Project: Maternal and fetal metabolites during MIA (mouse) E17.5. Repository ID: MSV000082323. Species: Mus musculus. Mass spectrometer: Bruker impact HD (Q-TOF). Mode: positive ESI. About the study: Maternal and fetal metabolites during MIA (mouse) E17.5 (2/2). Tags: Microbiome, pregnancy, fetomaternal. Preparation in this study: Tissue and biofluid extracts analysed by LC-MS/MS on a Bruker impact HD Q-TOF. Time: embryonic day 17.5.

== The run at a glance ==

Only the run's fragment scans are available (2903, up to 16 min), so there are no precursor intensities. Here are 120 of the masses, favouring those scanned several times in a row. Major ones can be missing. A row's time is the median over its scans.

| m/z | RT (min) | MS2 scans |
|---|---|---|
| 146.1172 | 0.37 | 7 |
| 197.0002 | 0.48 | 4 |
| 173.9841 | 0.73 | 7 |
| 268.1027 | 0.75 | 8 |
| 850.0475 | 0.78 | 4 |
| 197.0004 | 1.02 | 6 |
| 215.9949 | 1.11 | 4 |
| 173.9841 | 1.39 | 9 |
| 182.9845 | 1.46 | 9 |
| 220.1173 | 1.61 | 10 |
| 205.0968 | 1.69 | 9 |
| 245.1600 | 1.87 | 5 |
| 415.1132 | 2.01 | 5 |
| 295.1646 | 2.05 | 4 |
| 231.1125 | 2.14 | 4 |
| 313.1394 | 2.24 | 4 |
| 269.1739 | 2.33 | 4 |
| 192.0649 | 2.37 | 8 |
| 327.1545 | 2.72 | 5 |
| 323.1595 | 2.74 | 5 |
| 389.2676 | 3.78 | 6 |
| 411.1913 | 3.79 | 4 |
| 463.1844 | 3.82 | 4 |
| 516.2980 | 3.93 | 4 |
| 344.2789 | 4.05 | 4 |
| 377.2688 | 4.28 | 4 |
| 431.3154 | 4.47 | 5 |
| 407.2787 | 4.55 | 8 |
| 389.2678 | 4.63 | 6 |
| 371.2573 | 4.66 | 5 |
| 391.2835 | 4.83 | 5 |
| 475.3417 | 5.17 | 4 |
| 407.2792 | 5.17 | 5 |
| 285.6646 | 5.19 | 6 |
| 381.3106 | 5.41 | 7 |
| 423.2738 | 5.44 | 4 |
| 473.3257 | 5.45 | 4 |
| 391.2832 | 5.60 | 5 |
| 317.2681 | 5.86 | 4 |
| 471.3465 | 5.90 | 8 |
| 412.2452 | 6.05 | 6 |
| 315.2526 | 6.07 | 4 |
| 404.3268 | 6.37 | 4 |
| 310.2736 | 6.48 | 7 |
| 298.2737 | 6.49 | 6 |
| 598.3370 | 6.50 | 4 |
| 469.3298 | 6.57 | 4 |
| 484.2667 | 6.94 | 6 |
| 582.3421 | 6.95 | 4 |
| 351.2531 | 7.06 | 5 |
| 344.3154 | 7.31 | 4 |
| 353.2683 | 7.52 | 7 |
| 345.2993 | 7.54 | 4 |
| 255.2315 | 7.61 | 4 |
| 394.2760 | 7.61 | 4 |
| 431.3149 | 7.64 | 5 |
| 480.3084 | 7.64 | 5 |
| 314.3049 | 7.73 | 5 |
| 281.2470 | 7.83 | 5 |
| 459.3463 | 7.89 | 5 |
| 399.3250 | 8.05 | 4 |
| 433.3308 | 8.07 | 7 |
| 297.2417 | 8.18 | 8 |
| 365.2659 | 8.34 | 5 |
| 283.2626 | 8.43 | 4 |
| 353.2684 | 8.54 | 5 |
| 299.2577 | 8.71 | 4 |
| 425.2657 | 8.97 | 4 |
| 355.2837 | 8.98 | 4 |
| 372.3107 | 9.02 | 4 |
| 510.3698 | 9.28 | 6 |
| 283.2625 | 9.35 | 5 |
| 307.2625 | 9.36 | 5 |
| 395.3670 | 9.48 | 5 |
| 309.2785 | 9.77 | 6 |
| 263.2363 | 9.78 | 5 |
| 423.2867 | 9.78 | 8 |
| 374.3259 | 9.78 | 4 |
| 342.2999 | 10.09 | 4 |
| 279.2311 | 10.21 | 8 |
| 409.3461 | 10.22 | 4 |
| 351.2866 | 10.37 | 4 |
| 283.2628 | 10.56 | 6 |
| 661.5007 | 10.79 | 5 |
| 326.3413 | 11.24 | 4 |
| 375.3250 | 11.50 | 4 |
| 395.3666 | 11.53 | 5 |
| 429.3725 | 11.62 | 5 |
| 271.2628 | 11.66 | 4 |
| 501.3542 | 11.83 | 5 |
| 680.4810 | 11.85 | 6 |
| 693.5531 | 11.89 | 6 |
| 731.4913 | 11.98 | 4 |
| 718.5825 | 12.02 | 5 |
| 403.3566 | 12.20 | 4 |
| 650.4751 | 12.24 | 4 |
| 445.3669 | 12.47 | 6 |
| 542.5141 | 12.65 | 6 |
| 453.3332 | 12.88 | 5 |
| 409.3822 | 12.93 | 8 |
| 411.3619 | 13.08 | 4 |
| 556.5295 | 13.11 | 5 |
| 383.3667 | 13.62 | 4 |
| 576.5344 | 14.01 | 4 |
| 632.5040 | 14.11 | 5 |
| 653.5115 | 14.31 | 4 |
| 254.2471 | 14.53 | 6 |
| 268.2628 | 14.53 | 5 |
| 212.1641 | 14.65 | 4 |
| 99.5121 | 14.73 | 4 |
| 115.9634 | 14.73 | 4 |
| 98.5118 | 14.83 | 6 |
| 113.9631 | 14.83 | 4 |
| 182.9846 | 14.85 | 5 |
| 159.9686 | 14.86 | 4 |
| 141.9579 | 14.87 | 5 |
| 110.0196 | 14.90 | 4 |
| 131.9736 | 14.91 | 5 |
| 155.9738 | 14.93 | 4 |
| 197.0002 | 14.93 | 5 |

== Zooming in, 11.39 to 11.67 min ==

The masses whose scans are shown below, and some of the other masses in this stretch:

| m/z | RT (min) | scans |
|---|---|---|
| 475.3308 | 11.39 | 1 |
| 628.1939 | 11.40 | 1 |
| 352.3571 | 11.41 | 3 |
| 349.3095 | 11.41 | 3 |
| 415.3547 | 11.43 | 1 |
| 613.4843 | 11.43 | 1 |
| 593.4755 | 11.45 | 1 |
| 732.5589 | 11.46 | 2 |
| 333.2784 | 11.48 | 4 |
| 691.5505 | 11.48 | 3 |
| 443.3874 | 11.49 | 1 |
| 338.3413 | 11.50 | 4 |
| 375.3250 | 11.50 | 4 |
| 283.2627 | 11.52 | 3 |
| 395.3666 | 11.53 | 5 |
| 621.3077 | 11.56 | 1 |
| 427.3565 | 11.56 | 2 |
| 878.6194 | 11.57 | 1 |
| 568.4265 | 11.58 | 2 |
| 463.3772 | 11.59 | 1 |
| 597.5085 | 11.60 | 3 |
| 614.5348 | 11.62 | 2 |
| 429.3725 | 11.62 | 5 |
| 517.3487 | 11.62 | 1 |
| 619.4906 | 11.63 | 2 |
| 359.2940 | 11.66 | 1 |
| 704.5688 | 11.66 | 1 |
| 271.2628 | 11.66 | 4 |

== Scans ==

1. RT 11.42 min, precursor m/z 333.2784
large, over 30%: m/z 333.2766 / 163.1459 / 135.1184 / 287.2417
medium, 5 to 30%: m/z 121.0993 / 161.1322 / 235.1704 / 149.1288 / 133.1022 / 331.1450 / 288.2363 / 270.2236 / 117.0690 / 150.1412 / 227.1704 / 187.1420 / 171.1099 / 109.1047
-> The ion is C22H37O2+. Much of the strong signal is not assigned to this ion.

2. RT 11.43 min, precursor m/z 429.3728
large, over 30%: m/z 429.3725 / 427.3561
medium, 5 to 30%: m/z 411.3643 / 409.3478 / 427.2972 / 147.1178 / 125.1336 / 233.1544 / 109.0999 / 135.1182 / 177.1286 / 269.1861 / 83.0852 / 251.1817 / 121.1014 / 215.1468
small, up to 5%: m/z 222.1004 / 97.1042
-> Best ion formula, uncertain: C29H49O2+.

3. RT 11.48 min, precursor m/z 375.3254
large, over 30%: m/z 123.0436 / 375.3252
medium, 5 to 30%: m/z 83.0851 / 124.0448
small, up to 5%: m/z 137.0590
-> Small ions: 123.0436 C7H7O2+, 83.0851 C6H11+. Formula: undetermined. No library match.

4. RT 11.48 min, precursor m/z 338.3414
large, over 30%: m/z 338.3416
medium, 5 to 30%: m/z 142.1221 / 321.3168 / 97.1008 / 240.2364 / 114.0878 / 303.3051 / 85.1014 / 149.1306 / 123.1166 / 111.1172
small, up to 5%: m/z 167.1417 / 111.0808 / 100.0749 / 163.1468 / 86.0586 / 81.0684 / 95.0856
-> Likely formula C22H43NO ([M+H]+, ion C22H44NO+).

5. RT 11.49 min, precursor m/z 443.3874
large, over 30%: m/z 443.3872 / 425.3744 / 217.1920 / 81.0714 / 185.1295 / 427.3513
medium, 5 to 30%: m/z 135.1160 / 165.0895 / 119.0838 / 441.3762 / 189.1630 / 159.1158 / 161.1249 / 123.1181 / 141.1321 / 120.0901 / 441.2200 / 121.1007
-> The ion is C30H51O2+. Much of the strong signal is not assigned to this ion.

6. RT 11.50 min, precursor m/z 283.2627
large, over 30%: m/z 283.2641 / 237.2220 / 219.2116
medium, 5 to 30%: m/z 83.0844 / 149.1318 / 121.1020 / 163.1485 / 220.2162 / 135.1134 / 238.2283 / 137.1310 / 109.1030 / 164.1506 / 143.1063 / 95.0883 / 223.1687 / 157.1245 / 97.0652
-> Small ions: 143.1063 C8H15O2+, 97.0652 C6H9O+, 83.0844 C6H11+. Formula: undetermined. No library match.

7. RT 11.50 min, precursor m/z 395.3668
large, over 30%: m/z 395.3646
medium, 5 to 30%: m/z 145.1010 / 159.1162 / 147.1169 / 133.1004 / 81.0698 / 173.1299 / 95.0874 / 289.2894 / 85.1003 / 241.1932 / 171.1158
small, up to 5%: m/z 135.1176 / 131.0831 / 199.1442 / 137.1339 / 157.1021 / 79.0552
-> Best ion formula, uncertain: C29H47+. This scan alone may not settle the call.
Peak formulas, by exact mass: 395.3646 = precursor; 241.1932 = C18H25+; 171.1158 = C13H15+; 159.1162 = C12H15+; 147.1169 = C11H15+; 145.1010 = C11H13+; 133.1004 = C10H13+; 85.1003 = C6H13+; 81.0698 = C6H9+
Possible structures (probability): Ikshusterol, CCC(CCC(C)C1CCC2C3C(O)C=C4CC(O)CCC4(C)C3CCC12C)C(C)C as [M+H-2H2O]+ 0.15; Stigmast-4-ene-3,6-diol, CCC(CCC(C)C1CCC2C3CC(O)C4=CC(O)CCC4(C)C3CCC12C)C(C)C as [M+H-2H2O]+ 0.04; CCC(CCC(C)C1CCC2C3C=CC4=CC=CCC4(C)C3CCC12C)C(C)C as [M+H]+ 0.03; something else 0.78

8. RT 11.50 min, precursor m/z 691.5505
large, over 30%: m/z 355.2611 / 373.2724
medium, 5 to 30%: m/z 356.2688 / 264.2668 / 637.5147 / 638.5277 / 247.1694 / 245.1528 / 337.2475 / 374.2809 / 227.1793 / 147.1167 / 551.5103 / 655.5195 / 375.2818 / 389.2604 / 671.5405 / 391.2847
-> Likely formula C42H74O7 ([M+H]+, ion C42H75O7+).
Peak formulas, by exact mass: 637.5147 = C42H69O4+ (loss of 3 H2O); 373.2724 = C24H37O3+; 356.2688 = C24H36O2+•; 355.2611 = C24H35O2+; 247.1694 = C16H23O2+; 245.1528 = C16H21O2+; 227.1793 = C17H23+; 147.1167 = C11H15+
Possible structures for C42H74O7 [M+H]+ (probability): CCCCCCC(O)CCCCCCCCCCC(=O)OC1CCC2(C)C(C1)CC(O)C1C2CC(O)C2(C)C(C(C)CCC(=O)O)CCC12 (in silico) 0.13; CC(CCC(=O)OCCCCCCCCCCCCCCCCCC(=O)O)C1CCC2C3C(O)CC4CC(O)CCC4(C)C3CC(O)C12C (in silico) 0.06; something else 0.81

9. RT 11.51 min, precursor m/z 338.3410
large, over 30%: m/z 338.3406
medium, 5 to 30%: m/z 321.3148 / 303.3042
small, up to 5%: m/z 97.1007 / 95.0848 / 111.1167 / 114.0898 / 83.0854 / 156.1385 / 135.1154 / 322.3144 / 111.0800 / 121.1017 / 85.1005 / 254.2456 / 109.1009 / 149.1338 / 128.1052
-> Likely formula C22H43NO ([M+H]+, ion C22H44NO+).
Peak formulas, by exact mass: 338.3406 = precursor; 321.3148 = C22H41O+ (loss of NH3); 303.3042 = C22H39+ (loss of H2O + NH3); 254.2456 = C16H32NO+ (loss of C6H12); 156.1385 = C9H18NO+; 135.1154 = C10H15+; 121.1017 = C9H13+; 111.1167 = C8H15+; 111.0800 = C7H11O+; 109.1009 = C8H13+; 97.1007 = C7H13+; 95.0848 = C7H11+; 85.1005 = C6H13+; 83.0854 = C6H11+

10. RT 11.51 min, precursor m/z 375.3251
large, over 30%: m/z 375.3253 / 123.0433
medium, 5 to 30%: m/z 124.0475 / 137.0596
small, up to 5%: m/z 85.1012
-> Likely formula C25H42O2 ([M+H]+, ion C25H43O2+). This scan alone may not settle the call.
Peak formulas, by exact mass: 375.3253 = precursor; 137.0596 = C8H9O2+; 123.0433 = C7H7O2+; 85.1012 = C6H13+
Possible structures for C25H42O2 [M+H]+ (probability): 2-nonadecylcyclohexa-2,5-diene-1,4-dione, CCCCCCCCCCCCCCCCCCCC1=CC(=O)C=CC1=O 0.21; 2-nonadec-1-enylbenzene-1,3-diol, CCCCCCCCCCCCCCCCCC=Cc1c(O)cccc1O 0.14; 2-(4,8,12-trimethyltridecyl)-3,4-dihydro-2H-chromen-6-ol, CC(C)CCCC(C)CCCC(C)CCCC1CCc2cc(O)ccc2O1 0.03; something else 0.62

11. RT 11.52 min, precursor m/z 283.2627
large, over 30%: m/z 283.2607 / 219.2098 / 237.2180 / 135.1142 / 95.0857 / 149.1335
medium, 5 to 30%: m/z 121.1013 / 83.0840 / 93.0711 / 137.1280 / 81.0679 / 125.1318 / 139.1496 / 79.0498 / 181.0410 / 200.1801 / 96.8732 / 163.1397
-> A weak lead: FA 16:1 ethyl ester, C18H34O2, [M+H]+.

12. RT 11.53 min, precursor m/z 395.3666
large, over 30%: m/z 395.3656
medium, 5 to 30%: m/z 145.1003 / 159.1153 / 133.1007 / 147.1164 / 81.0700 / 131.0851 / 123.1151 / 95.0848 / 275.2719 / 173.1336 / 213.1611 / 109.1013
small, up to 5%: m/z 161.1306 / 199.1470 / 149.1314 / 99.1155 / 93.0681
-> Best ion formula, uncertain: C29H47+. Likely class: Steroids and steroid derivatives.
Peak formulas, by exact mass: 395.3656 = precursor; 275.2719 = C20H35+; 199.1470 = C15H19+; 159.1153 = C12H15+; 149.1314 = C11H17+; 147.1164 = C11H15+; 145.1003 = C11H13+; 133.1007 = C10H13+; 131.0851 = C10H11+; 109.1013 = C8H13+; 99.1155 = C7H15+; 95.0848 = C7H11+; 81.0700 = C6H9+
Possible structures (probability): Ikshusterol, CCC(CCC(C)C1CCC2C3C(O)C=C4CC(O)CCC4(C)C3CCC12C)C(C)C as [M+H-2H2O]+ 0.19; Stigmast-4-ene-3,6-diol, CCC(CCC(C)C1CCC2C3CC(O)C4=CC(O)CCC4(C)C3CCC12C)C(C)C as [M+H-2H2O]+ 0.04; CCC(CCC(C)C1CCC2C3C=CC4=CC=CCC4(C)C3CCC12C)C(C)C as [M+H]+ 0.04; something else 0.73

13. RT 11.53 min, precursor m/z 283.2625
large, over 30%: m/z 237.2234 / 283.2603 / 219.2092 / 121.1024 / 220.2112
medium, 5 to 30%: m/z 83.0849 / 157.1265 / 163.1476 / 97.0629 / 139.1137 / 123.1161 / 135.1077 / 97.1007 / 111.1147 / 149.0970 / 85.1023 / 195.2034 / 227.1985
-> Neutral losses: C4H8 to 227.1985. Small ions: 123.1161 C9H15+, 97.1007 C7H13+, 83.0849 C6H11+. Formula: undetermined. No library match.

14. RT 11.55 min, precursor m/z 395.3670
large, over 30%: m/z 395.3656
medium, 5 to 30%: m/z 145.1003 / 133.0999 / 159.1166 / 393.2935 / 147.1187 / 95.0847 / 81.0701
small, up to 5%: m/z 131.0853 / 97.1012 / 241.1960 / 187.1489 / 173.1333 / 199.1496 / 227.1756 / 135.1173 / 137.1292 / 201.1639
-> Best ion formula, uncertain: C29H47+. This scan alone may not settle the call.
Peak formulas, by exact mass: 395.3656 = precursor; 201.1639 = C15H21+; 159.1166 = C12H15+; 145.1003 = C11H13+; 133.0999 = C10H13+; 131.0853 = C10H11+; 97.1012 = C7H13+; 95.0847 = C7H11+; 81.0701 = C6H9+
Possible structures (probability): Ikshusterol, CCC(CCC(C)C1CCC2C3C(O)C=C4CC(O)CCC4(C)C3CCC12C)C(C)C as [M+H-2H2O]+ 0.15; Stigmast-4-ene-3,6-diol, CCC(CCC(C)C1CCC2C3CC(O)C4=CC(O)CCC4(C)C3CCC12C)C(C)C as [M+H-2H2O]+ 0.04; CCC(CCC(C)C1CCC2C3C=CC4=CC=CCC4(C)C3CCC12C)C(C)C as [M+H]+ 0.03; something else 0.78

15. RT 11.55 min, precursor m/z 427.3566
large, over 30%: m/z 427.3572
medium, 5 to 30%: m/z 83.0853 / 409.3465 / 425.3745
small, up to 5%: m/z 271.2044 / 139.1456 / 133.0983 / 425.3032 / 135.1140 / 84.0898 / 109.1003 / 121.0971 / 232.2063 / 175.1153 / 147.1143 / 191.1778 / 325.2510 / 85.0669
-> The ion is C29H47O2+.

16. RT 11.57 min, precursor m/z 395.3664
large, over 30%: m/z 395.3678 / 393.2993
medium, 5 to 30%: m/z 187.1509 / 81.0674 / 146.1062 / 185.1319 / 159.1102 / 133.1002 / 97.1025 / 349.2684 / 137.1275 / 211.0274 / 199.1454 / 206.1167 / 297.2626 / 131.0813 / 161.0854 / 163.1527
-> Best ion formula, uncertain: C29H47+. This scan alone may not settle the call.

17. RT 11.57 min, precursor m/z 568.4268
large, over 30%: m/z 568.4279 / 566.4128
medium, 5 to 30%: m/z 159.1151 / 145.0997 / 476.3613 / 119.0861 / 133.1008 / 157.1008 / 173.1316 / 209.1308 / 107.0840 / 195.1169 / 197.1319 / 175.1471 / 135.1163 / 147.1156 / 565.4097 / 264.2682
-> Small ions: 173.1316 C13H17+, 157.1008 C12H13+, 147.1156 C11H15+, 135.1163 C10H15+, 133.1008 C10H13+. Formula: undetermined. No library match.

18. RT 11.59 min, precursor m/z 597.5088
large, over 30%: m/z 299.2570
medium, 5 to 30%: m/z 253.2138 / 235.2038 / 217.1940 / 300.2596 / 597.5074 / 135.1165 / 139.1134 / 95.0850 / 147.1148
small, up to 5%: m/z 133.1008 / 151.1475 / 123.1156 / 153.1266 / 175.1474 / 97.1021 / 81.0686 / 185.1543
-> Best ion formula, uncertain: C36H69O6+.
Peak formulas, by exact mass: 597.5074 = precursor; 299.2570 = C18H35O3+; 235.2038 = C16H27O+; 217.1940 = C16H25+; 175.1474 = C13H19+; 153.1266 = C10H17O+; 151.1475 = C11H19+; 135.1165 = C10H15+; 133.1008 = C10H13+; 123.1156 = C9H15+; 95.0850 = C7H11+; 81.0686 = C6H9+

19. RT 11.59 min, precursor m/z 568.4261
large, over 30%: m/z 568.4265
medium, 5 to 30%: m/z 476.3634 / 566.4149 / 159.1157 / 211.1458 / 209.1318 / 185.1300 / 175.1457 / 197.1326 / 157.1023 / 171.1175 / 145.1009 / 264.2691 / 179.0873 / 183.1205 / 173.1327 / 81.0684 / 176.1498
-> Small ions: 159.1157 C12H15+, 145.1009 C11H13+. Formula: undetermined. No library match.

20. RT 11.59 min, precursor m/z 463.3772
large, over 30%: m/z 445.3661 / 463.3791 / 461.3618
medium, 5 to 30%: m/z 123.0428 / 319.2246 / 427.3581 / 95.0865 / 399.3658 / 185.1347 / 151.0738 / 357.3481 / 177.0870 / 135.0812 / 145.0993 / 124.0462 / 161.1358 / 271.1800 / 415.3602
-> The ion is C29H51O4+.
Peak formulas, by exact mass: 463.3791 = precursor; 445.3661 = C29H49O3+ (loss of H2O); 319.2246 = C20H31O3+; 151.0738 = C9H11O2+; 123.0428 = C7H7O2+
Possible structures for C29H50O4 [M+H]+ (probability): Alpha-Tocospiro A, CC(=O)C1(O)C(C)=C(C)C(=O)C12CCC(C)(CCCC(C)CCCC(C)CCCC(C)C)O2 0.10; something else 0.90

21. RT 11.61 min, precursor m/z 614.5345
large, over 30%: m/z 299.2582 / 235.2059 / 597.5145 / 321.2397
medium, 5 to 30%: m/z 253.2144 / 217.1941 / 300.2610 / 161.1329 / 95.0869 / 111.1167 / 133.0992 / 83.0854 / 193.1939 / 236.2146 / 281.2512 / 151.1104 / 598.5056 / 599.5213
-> Best ion formula, uncertain: C36H72NO6+. This ion alone may not settle the call.
Peak formulas, by exact mass: 321.2397 = C20H33O3+; 299.2582 = C18H35O3+; 253.2144 = C16H29O2+; 217.1941 = C16H25+; 193.1939 = C14H25+; 151.1104 = C10H15O+; 111.1167 = C8H15+; 83.0854 = C6H11+

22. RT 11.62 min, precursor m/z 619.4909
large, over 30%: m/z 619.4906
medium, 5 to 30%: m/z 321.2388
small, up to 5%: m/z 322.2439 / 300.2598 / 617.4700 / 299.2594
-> Best ion formula, uncertain: C36H68NaO6+. This ion alone may not settle the call.
Peak formulas, by exact mass: 619.4906 = precursor; 321.2388 = C18H34NaO3+

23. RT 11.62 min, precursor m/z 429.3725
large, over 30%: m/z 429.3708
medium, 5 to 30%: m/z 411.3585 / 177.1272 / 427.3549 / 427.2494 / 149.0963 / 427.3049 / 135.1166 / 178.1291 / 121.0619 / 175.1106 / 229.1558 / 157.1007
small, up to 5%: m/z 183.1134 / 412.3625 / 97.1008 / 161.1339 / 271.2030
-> The ion is C29H49O2+.

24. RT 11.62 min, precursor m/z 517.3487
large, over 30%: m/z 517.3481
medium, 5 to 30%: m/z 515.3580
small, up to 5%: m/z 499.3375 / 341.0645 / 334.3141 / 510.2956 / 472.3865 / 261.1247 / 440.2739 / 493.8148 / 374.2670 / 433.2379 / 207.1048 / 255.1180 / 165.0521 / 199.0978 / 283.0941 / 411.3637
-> Best ion formula, uncertain: C29H50NaO6+.

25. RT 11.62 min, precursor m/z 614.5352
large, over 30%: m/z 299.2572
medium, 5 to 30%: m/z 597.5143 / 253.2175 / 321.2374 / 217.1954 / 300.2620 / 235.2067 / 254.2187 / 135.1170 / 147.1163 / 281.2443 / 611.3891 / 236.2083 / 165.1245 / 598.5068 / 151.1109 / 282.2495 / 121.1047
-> Best ion formula, uncertain: C36H72NO6+.

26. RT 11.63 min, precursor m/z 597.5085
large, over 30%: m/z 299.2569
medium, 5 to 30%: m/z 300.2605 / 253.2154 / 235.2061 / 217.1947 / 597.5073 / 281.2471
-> Best ion formula, uncertain: C36H69O6+.
Peak formulas, by exact mass: 597.5073 = precursor; 299.2569 = C18H35O3+; 281.2471 = C18H33O2+; 253.2154 = C16H29O2+; 217.1947 = C16H25+

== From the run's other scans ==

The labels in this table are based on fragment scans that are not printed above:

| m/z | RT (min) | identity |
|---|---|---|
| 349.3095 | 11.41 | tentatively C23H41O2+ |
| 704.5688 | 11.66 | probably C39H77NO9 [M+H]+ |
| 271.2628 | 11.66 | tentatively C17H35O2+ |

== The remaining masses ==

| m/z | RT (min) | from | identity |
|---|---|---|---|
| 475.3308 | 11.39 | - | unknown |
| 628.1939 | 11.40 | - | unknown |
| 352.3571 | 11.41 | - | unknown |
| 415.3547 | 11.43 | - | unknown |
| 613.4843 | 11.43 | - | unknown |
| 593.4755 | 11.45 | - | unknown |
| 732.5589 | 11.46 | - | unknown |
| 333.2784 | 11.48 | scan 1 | probably C22H37O2+ (the spectrum may be mixed) |
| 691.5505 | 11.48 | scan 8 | probably C42H74O7 [M+H]+ |
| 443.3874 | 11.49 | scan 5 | probably C30H51O2+ (the spectrum may be mixed) |
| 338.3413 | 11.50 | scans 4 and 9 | probably C22H43NO [M+H]+ |
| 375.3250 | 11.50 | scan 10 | probably C25H42O2 [M+H]+ |
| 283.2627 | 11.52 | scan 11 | tentatively FA 16:1 ethyl ester, C18H34O2 [M+H]+ |
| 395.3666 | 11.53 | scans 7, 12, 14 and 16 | tentatively C29H47+ |
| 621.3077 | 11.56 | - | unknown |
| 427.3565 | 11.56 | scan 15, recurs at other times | probably C29H47O2+ (perhaps background, or a peak's tail) |
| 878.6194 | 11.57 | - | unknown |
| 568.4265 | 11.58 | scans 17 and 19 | unknown |
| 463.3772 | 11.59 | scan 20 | C29H51O4+ |
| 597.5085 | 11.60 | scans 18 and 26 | tentatively C36H69O6+ |
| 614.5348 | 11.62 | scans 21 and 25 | tentatively C36H72NO6+ |
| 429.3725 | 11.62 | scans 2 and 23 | tentatively C29H49O2+ |
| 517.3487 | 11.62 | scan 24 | tentatively C29H50NaO6+ |
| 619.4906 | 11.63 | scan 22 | tentatively C36H68NaO6+ |
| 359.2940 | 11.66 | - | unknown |